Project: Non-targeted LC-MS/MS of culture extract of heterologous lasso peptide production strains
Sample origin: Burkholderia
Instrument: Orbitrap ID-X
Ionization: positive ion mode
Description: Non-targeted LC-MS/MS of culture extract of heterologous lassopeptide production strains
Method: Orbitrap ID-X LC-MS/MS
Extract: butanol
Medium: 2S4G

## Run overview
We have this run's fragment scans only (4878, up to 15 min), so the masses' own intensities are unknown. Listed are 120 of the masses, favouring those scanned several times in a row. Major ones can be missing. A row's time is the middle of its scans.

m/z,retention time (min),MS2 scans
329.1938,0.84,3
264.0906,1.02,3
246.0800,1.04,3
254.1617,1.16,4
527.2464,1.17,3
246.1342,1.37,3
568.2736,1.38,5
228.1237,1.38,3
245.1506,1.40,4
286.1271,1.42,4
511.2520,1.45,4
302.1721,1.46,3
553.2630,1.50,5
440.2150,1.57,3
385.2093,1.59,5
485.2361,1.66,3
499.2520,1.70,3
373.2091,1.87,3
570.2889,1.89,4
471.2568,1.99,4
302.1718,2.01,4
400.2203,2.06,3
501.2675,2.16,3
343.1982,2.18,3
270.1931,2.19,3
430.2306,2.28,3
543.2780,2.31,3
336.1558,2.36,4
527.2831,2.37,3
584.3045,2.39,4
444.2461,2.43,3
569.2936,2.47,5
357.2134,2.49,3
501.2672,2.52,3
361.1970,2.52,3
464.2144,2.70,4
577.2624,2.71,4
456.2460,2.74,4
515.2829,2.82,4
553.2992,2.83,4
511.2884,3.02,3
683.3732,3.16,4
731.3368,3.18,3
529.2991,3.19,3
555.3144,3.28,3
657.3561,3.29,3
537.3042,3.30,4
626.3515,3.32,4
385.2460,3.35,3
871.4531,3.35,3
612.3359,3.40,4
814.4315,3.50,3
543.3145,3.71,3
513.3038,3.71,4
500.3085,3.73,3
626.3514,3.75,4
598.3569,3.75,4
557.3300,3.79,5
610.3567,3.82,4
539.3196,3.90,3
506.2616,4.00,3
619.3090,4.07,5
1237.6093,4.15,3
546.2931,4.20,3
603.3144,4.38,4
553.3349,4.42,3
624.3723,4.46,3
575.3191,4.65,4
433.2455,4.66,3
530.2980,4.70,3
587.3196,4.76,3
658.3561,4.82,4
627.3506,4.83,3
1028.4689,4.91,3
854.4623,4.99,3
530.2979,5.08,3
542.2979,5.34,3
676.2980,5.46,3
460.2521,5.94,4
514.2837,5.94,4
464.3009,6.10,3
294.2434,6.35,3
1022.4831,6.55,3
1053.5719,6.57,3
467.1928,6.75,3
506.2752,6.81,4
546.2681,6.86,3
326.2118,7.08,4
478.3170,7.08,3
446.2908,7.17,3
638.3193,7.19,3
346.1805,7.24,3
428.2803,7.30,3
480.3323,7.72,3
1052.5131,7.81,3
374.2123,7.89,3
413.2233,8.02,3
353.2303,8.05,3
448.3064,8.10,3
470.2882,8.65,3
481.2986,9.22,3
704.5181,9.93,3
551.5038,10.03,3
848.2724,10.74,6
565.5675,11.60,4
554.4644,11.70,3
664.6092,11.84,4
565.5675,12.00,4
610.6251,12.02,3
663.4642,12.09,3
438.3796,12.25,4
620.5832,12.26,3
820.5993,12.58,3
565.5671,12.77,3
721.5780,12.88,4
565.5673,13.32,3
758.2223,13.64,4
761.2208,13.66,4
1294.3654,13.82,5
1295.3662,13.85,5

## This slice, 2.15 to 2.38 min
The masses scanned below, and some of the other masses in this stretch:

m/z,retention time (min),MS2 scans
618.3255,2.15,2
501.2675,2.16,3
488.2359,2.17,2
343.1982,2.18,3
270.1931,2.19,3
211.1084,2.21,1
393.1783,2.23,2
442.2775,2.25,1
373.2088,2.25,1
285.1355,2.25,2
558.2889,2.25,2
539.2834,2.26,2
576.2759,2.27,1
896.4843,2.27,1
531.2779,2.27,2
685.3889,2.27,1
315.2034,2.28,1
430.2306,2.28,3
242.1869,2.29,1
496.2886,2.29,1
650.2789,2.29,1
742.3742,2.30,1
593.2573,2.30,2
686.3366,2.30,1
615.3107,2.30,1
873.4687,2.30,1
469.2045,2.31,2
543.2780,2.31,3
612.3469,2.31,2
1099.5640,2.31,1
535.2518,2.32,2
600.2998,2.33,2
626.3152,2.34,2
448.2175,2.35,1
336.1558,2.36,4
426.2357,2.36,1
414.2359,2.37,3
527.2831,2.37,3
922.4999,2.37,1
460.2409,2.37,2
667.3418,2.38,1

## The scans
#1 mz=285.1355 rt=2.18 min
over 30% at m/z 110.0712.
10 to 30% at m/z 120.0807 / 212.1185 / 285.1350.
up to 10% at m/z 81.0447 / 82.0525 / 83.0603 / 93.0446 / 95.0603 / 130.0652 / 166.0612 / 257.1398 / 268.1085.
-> [M+H]+ of C15H16N4O2; probably CYCLO(-HIS-PHE), O=C1NC(Cc2cnc[nH]2)C(=O)NC1Cc1ccccc1 or a near isomer. Likely class: Carboxylic acids and derivatives.
Fragment ions:
  83.0603: C4H7N2+
  110.0712: C5H8N3+
  120.0807: C8H10N+
  166.0612: C7H8N3O2+
  212.1185: C13H14N3+ (C2H3NO2 lost)
  257.1398: C14H17N4O+ (CO lost)
  285.1350: C15H17N4O2+ precursor

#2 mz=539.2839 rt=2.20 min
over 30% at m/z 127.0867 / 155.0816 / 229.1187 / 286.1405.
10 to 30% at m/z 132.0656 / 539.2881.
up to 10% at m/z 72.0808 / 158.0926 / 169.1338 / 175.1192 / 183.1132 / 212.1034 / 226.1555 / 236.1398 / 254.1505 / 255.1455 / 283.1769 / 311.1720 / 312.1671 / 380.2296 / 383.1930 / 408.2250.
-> Ion formula probably C24H39N6O8+.
Fragment ions:
  72.0808: C4H10N+
  127.0867: C6H11N2O+
  132.0656: C5H10NO3+
  155.0816: C7H11N2O2+
  169.1338: C9H17N2O+
  229.1187: C10H17N2O4+
  236.1398: C12H18N3O2+
  254.1505: C12H20N3O3+
  255.1455: C11H19N4O3+
  286.1405: C12H20N3O5+
  311.1720: C14H23N4O4+
  312.1671: C13H22N5O4+
  383.1930: C17H27N4O6+
  408.2250: C19H30N5O5+
  539.2881: C24H39N6O8+ precursor

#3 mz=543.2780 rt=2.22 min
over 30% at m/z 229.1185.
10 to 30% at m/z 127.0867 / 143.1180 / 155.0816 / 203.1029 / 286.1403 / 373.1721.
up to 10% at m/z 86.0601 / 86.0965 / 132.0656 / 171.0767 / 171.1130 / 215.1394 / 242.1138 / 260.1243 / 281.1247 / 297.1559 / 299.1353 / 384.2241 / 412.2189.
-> Ion formula probably C23H39N6O9+. Another ion of the same compound would help confirm this.
Fragment ions:
  86.0965: C5H12N+
  127.0867: C6H11N2O+
  132.0656: C5H10NO3+
  143.1180: C7H15N2O+
  155.0816: C7H11N2O2+
  203.1029: C8H15N2O4+
  229.1185: C10H17N2O4+
  242.1138: C10H16N3O4+
  286.1403: C12H20N3O5+
  373.1721: C15H25N4O7+

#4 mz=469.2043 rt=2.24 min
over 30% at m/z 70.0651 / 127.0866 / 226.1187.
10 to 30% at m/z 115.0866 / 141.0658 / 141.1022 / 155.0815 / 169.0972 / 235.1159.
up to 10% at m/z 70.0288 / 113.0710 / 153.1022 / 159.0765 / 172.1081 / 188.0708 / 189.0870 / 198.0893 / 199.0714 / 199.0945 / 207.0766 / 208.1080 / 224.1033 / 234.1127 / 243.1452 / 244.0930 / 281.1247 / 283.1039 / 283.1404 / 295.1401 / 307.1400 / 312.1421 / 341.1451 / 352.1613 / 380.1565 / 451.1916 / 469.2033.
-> By mass alone: 172.1081 C7H14N3O2+, 169.0972 C8H13N2O2+, 159.0765 C6H11N2O3+, 155.0815 C7H11N2O2+, 153.1022 C8H13N2O+, 141.1022 C7H13N2O+, 141.0658 C6H9N2O2+, 127.0866 C6H11N2O+, 115.0866 C5H11N2O+, 113.0710 C5H9N2O+, 70.0651 C4H8N+, 70.0288 C3H4NO+. Formula candidates: C19H29N6O8+ 0.24.

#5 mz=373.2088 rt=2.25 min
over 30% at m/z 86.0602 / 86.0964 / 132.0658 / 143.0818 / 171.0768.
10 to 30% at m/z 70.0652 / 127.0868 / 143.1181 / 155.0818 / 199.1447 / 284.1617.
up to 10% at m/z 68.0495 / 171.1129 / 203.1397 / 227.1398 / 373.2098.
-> Likely formula C16H28N4O6 ([M+H]+, ion C16H29N4O6+).
Fragment ions:
  68.0495: C4H6N+
  70.0652: C4H8N+
  86.0602: C4H8NO+
  86.0964: C5H12N+
  127.0868: C6H11N2O+
  132.0658: C5H10NO3+
  143.0818: C6H11N2O2+
  143.1181: C7H15N2O+
  155.0818: C7H11N2O2+
  171.0768: C7H11N2O3+
  171.1129: C8H15N2O2+
  199.1447: C10H19N2O2+
  203.1397: C9H19N2O3+
  373.2098: C16H29N4O6+ precursor

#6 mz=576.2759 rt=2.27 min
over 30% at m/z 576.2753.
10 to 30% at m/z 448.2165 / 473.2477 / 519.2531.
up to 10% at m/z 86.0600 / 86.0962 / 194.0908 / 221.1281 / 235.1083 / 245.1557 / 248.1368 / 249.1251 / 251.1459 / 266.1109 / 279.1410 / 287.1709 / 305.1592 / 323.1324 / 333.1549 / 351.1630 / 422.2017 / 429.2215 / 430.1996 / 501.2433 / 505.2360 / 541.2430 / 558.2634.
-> Likely formula C24H39N7O8 ([M+Na]+, ion C24H39N7NaO8+). Likely class: Polypeptides.
Fragment ions:
  86.0600: C4H8NO+
  86.0962: C5H12N+
  194.0908: C7H13N3NaO2+
  221.1281: C12H17N2O2+
  235.1083: C12H15N2O3+
  248.1368: C11H19N3NaO2+
  249.1251: C16H18NaO+
  266.1109: C10H17N3NaO4+
  279.1410: C8H19N6O5+
  287.1709: C12H23N4O4+
  422.2017: C17H29N5NaO6+
  473.2477: C21H34N6NaO5+
  501.2433: C22H34N6NaO6+ (C2H5NO2 lost)
  519.2531: C22H36N6NaO7+ (C2H3NO lost)
  558.2634: C24H37N7NaO7+ (H2O lost)
  576.2753: C24H39N7NaO8+ precursor

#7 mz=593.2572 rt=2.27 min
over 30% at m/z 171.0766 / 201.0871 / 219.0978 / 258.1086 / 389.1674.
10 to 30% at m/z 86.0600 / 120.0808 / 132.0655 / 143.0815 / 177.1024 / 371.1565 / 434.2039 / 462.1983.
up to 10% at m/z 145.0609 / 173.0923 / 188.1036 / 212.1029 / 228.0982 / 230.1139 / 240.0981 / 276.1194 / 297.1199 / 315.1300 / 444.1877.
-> Likely formula C26H36N6O10 ([M+H]+, ion C26H37N6O10+).
Structure candidates for C26H36N6O10 [M+H]+, most likely first:
  NCC(=O)NC(Cc1ccccc1)C(=O)N1CC(O)CC1C(=O)NCC(=O)NC(CO)C(=O)N1CC(O)CC1C(=O)O (in silico) (21%)
  something else (79%)
Fragment ions:
  86.0600: C4H8NO+
  120.0808: C8H10N+
  132.0655: C5H10NO3+
  143.0815: C6H11N2O2+
  171.0766: C7H11N2O3+
  177.1024: C10H13N2O+
  188.1036: C7H14N3O3+
  201.0871: C8H13N2O4+
  219.0978: C8H15N2O5+
  230.1139: C9H16N3O4+
  240.0981: C10H14N3O4+
  258.1086: C10H16N3O5+
  276.1194: C10H18N3O6+
  371.1565: C15H23N4O7+
  389.1674: C15H25N4O8+
  462.1983: C21H28N5O7+

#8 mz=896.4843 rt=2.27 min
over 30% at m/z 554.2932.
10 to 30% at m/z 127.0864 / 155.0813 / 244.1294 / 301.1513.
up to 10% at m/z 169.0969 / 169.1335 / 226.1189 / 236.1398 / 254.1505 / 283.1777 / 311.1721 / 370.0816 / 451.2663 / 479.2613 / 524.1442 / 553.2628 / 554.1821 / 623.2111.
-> By mass alone: 155.0813 C7H11N2O2+, 127.0864 C6H11N2O+.

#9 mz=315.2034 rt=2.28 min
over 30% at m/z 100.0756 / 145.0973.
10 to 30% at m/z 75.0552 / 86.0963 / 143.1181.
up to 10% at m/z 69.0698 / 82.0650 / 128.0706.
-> Likely formula C14H26N4O4 ([M+H]+, ion C14H27N4O4+). Likely class: Carboxylic acids and derivatives.
Fragment ions:
  75.0552: C2H7N2O+
  86.0963: C5H12N+
  100.0756: C5H10NO+
  128.0706: C6H10NO2+
  143.1181: C7H15N2O+
  145.0973: C6H13N2O2+

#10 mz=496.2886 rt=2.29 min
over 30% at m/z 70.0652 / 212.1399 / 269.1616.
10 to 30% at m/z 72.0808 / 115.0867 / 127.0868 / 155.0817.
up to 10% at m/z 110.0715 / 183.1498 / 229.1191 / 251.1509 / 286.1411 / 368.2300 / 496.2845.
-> Likely formula C22H37N7O6 ([M+H]+, ion C22H38N7O6+).
Fragment ions:
  70.0652: C4H8N+
  72.0808: C4H10N+
  115.0867: C5H11N2O+
  127.0868: C6H11N2O+
  155.0817: C7H11N2O2+
  212.1399: C10H18N3O2+
  251.1509: C12H19N4O2+
  269.1616: C12H21N4O3+
  368.2300: C17H30N5O4+
  496.2845: C22H38N7O6+ precursor

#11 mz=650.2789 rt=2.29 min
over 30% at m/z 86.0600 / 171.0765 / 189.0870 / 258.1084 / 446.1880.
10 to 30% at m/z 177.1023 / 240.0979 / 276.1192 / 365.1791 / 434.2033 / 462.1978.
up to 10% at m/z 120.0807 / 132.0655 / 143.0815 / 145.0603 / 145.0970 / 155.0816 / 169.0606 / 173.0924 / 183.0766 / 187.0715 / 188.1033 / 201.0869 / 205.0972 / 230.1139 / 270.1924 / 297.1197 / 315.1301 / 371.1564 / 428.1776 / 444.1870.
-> Likely formula C28H39N7O11 ([M+H]+, ion C28H40N7O11+). Likely class: Carboxylic acids and derivatives.
Fragment ions:
  86.0600: C4H8NO+
  120.0807: C8H10N+
  143.0815: C6H11N2O2+
  171.0765: C7H11N2O3+
  177.1023: C10H13N2O+
  188.1033: C7H14N3O3+
  189.0870: C7H13N2O4+
  201.0869: C8H13N2O4+
  230.1139: C9H16N3O4+
  240.0979: C10H14N3O4+
  258.1084: C10H16N3O5+
  276.1192: C10H18N3O6+
  315.1301: C12H19N4O6+
  365.1791: C12H25N6O7+
  428.1776: C17H26N5O8+
  446.1880: C17H28N5O9+

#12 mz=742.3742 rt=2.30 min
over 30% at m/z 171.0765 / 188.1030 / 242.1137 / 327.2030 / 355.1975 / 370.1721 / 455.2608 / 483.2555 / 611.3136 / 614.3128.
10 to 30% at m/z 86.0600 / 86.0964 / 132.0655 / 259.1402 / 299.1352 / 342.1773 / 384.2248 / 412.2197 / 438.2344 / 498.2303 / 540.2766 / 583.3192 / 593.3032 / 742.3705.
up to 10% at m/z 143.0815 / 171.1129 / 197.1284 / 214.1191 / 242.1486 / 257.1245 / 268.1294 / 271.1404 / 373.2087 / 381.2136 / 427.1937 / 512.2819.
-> By mass alone: 171.1129 C8H15N2O2+, 171.0765 C7H11N2O3+, 143.0815 C6H11N2O2+, 132.0655 C5H10NO3+, 86.0964 C5H12N+, 86.0600 C4H8NO+.

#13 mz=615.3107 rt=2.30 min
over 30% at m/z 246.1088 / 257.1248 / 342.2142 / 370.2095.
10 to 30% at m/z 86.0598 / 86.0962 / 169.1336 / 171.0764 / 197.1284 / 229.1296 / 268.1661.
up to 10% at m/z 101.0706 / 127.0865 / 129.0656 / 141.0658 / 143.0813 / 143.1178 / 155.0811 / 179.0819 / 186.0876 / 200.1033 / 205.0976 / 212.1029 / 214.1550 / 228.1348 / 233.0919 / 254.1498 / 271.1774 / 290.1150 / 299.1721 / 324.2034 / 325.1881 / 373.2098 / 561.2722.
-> Ion formula probably C25H43N8O10+.
Fragment ions:
  86.0598: C4H8NO+
  86.0962: C5H12N+
  101.0706: C4H9N2O+
  127.0865: C6H11N2O+
  129.0656: C5H9N2O2+
  141.0658: C6H9N2O2+
  143.0813: C6H11N2O2+
  143.1178: C7H15N2O+
  155.0811: C7H11N2O2+
  169.1336: C9H17N2O+
  171.0764: C7H11N2O3+
  186.0876: C7H12N3O3+
  197.1284: C10H17N2O2+
  200.1033: C8H14N3O3+
  205.0976: C11H13N2O2+
  212.1029: C9H14N3O3+
  229.1296: C9H17N4O3+
  246.1088: C9H16N3O5+
  268.1661: C13H22N3O3+
  342.2142: C15H28N5O4+
  370.2095: C16H28N5O5+

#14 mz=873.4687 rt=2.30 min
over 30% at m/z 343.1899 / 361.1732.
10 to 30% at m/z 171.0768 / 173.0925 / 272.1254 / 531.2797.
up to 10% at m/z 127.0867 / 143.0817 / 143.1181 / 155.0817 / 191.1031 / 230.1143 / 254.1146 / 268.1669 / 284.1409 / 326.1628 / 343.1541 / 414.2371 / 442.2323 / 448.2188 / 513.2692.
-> By mass alone: 173.0925 C7H13N2O3+, 171.0768 C7H11N2O3+, 155.0817 C7H11N2O2+, 127.0867 C6H11N2O+.

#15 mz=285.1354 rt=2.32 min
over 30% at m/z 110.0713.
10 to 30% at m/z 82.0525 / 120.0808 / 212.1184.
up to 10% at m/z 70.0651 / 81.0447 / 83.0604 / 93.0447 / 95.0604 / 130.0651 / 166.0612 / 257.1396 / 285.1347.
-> [M+H]+ of C15H16N4O2; probably CYCLO(-HIS-PHE), O=C1NC(Cc2cnc[nH]2)C(=O)NC1Cc1ccccc1 or a near isomer. Likely class: Carboxylic acids and derivatives.
Fragment ions:
  83.0604: C4H7N2+
  110.0713: C5H8N3+
  120.0808: C8H10N+
  166.0612: C7H8N3O2+
  212.1184: C13H14N3+ (C2H3NO2 lost)
  285.1347: C15H17N4O2+ precursor

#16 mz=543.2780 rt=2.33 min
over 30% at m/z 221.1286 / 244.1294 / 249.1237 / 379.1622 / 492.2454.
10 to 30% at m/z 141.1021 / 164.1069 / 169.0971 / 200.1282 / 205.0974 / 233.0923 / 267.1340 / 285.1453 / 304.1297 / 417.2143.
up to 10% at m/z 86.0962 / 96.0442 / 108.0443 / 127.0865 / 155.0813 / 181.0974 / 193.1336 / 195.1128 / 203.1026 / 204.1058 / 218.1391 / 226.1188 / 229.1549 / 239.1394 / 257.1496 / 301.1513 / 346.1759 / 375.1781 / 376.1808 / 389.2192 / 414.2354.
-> Likely formula C23H38N6O9 ([M+H]+, ion C23H39N6O9+). A better scan would help confirm this.
Fragment ions:
  96.0442: C5H6NO+
  127.0865: C6H11N2O+
  141.1021: C7H13N2O+
  155.0813: C7H11N2O2+
  164.1069: C10H14NO+
  169.0971: C8H13N2O2+
  200.1282: C10H18NO3+
  205.0974: C11H13N2O2+
  218.1391: C10H20NO4+
  221.1286: C12H17N2O2+
  226.1188: C10H16N3O3+
  229.1549: C11H21N2O3+
  233.0923: C12H13N2O3+
  239.1394: C12H19N2O3+
  244.1294: C10H18N3O4+
  249.1237: C13H17N2O3+
  257.1496: C12H21N2O4+
  267.1340: C13H19N2O4+
  301.1513: C12H21N4O5+
  304.1297: C15H18N3O4+
  346.1759: C18H24N3O4+
  379.1622: C17H23N4O6+
  389.2192: C20H29N4O4+
  414.2354: C18H32N5O6+
  417.2143: C21H29N4O5+

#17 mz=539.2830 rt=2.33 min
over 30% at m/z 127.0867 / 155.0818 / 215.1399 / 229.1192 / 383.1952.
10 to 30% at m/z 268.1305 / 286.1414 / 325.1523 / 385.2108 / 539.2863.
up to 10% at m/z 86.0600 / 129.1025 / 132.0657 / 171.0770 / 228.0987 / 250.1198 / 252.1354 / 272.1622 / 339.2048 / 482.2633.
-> Ion formula C24H39N6O8+; adduct and structure open. Another ion of the same compound would help confirm this.
Fragment ions:
  86.0600: C4H8NO+
  127.0867: C6H11N2O+
  132.0657: C5H10NO3+
  155.0818: C7H11N2O2+
  171.0770: C7H11N2O3+
  215.1399: C10H19N2O3+
  268.1305: C14H20O5+•
  325.1523: C16H23NO6+•
  383.1952: C22H27N2O4+
  539.2863: C24H39N6O8+ precursor

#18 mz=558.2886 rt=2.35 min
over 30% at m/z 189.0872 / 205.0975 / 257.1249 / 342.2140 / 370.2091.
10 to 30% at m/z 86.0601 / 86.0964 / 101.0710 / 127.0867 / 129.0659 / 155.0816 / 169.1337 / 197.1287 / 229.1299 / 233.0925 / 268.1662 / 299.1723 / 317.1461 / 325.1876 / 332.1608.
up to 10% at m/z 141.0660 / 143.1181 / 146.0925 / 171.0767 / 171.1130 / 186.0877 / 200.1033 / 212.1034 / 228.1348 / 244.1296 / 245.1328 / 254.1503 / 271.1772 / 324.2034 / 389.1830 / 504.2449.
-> Likely formula C23H39N7O9 ([M+H]+, ion C23H40N7O9+).
Fragment ions:
  86.0601: C4H8NO+
  86.0964: C5H12N+
  101.0710: C4H9N2O+
  127.0867: C6H11N2O+
  129.0659: C5H9N2O2+
  141.0660: C6H9N2O2+
  143.1181: C7H15N2O+
  155.0816: C7H11N2O2+
  169.1337: C9H17N2O+
  171.0767: C7H11N2O3+
  171.1130: C8H15N2O2+
  186.0877: C7H12N3O3+
  189.0872: C7H13N2O4+
  197.1287: C10H17N2O2+
  200.1033: C8H14N3O3+
  205.0975: C11H13N2O2+
  212.1034: C9H14N3O3+
  228.1348: C10H18N3O3+
  229.1299: C9H17N4O3+
  233.0925: C12H13N2O3+
  244.1296: C10H18N3O4+
  254.1503: C12H20N3O3+
  257.1249: C10H17N4O4+
  268.1662: C13H22N3O3+
  271.1772: C12H23N4O3+
  299.1723: C13H23N4O4+
  317.1461: C12H21N4O6+
  324.2034: C15H26N5O3+
  325.1876: C15H25N4O4+
  332.1608: C17H22N3O4+
  342.2140: C15H28N5O4+
  370.2091: C16H28N5O5+

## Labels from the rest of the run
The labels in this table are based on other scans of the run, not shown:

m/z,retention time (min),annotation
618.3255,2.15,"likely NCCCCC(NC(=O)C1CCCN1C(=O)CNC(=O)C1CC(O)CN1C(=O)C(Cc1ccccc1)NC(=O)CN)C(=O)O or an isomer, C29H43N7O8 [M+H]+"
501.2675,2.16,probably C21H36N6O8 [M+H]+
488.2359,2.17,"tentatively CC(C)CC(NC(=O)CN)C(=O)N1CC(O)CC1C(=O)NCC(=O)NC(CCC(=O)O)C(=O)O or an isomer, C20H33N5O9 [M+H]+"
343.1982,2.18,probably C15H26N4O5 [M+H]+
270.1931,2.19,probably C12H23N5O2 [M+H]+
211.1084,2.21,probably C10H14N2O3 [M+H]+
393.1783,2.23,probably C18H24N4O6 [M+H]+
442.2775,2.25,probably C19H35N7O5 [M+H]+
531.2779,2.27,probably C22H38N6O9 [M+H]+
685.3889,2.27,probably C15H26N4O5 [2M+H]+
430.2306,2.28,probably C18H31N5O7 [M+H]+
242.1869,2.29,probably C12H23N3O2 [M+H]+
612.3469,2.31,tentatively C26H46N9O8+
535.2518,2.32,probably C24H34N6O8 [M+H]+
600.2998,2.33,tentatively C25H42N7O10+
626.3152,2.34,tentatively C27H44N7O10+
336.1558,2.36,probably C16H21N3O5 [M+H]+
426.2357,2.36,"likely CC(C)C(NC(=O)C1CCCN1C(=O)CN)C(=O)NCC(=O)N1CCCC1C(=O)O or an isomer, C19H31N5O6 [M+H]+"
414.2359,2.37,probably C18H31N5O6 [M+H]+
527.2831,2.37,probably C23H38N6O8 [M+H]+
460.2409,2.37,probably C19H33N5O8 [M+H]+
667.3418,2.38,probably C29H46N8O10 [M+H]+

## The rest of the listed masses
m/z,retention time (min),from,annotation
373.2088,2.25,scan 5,probably C16H28N4O6 [M+H]+
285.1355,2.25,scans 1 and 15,"likely CYCLO(-HIS-PHE) or an isomer, C15H16N4O2 [M+H]+"
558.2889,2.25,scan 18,probably C23H39N7O9 [M+H]+
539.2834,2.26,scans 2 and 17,tentatively C24H39N6O8+
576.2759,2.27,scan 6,probably C24H39N7O8 [M+Na]+
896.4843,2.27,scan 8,no label
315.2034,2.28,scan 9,probably C14H26N4O4 [M+H]+
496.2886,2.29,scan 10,probably C22H37N7O6 [M+H]+
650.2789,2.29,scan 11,probably C28H39N7O11 [M+H]+
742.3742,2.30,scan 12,no label
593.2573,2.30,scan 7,probably C26H36N6O10 [M+H]+
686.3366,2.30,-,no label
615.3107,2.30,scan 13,tentatively C25H43N8O10+
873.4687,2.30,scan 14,no label
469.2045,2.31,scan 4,no label
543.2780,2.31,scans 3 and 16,probably C23H38N6O9 [M+H]+
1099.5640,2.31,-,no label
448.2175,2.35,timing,probably [M+Na]+ of the molecule that gives 426.2357 (C19H31N5O6)
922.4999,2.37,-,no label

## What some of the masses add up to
- At 2.36 min, 2 masses probably come from one molecule, likely CC(C)C(NC(=O)C1CCCN1C(=O)CN)C(=O)NCC(=O)N1CCCC1C(=O)O or an isomer (C19H31N5O6): 426.2357 [M+H]+ and 448.2175 [M+Na]+.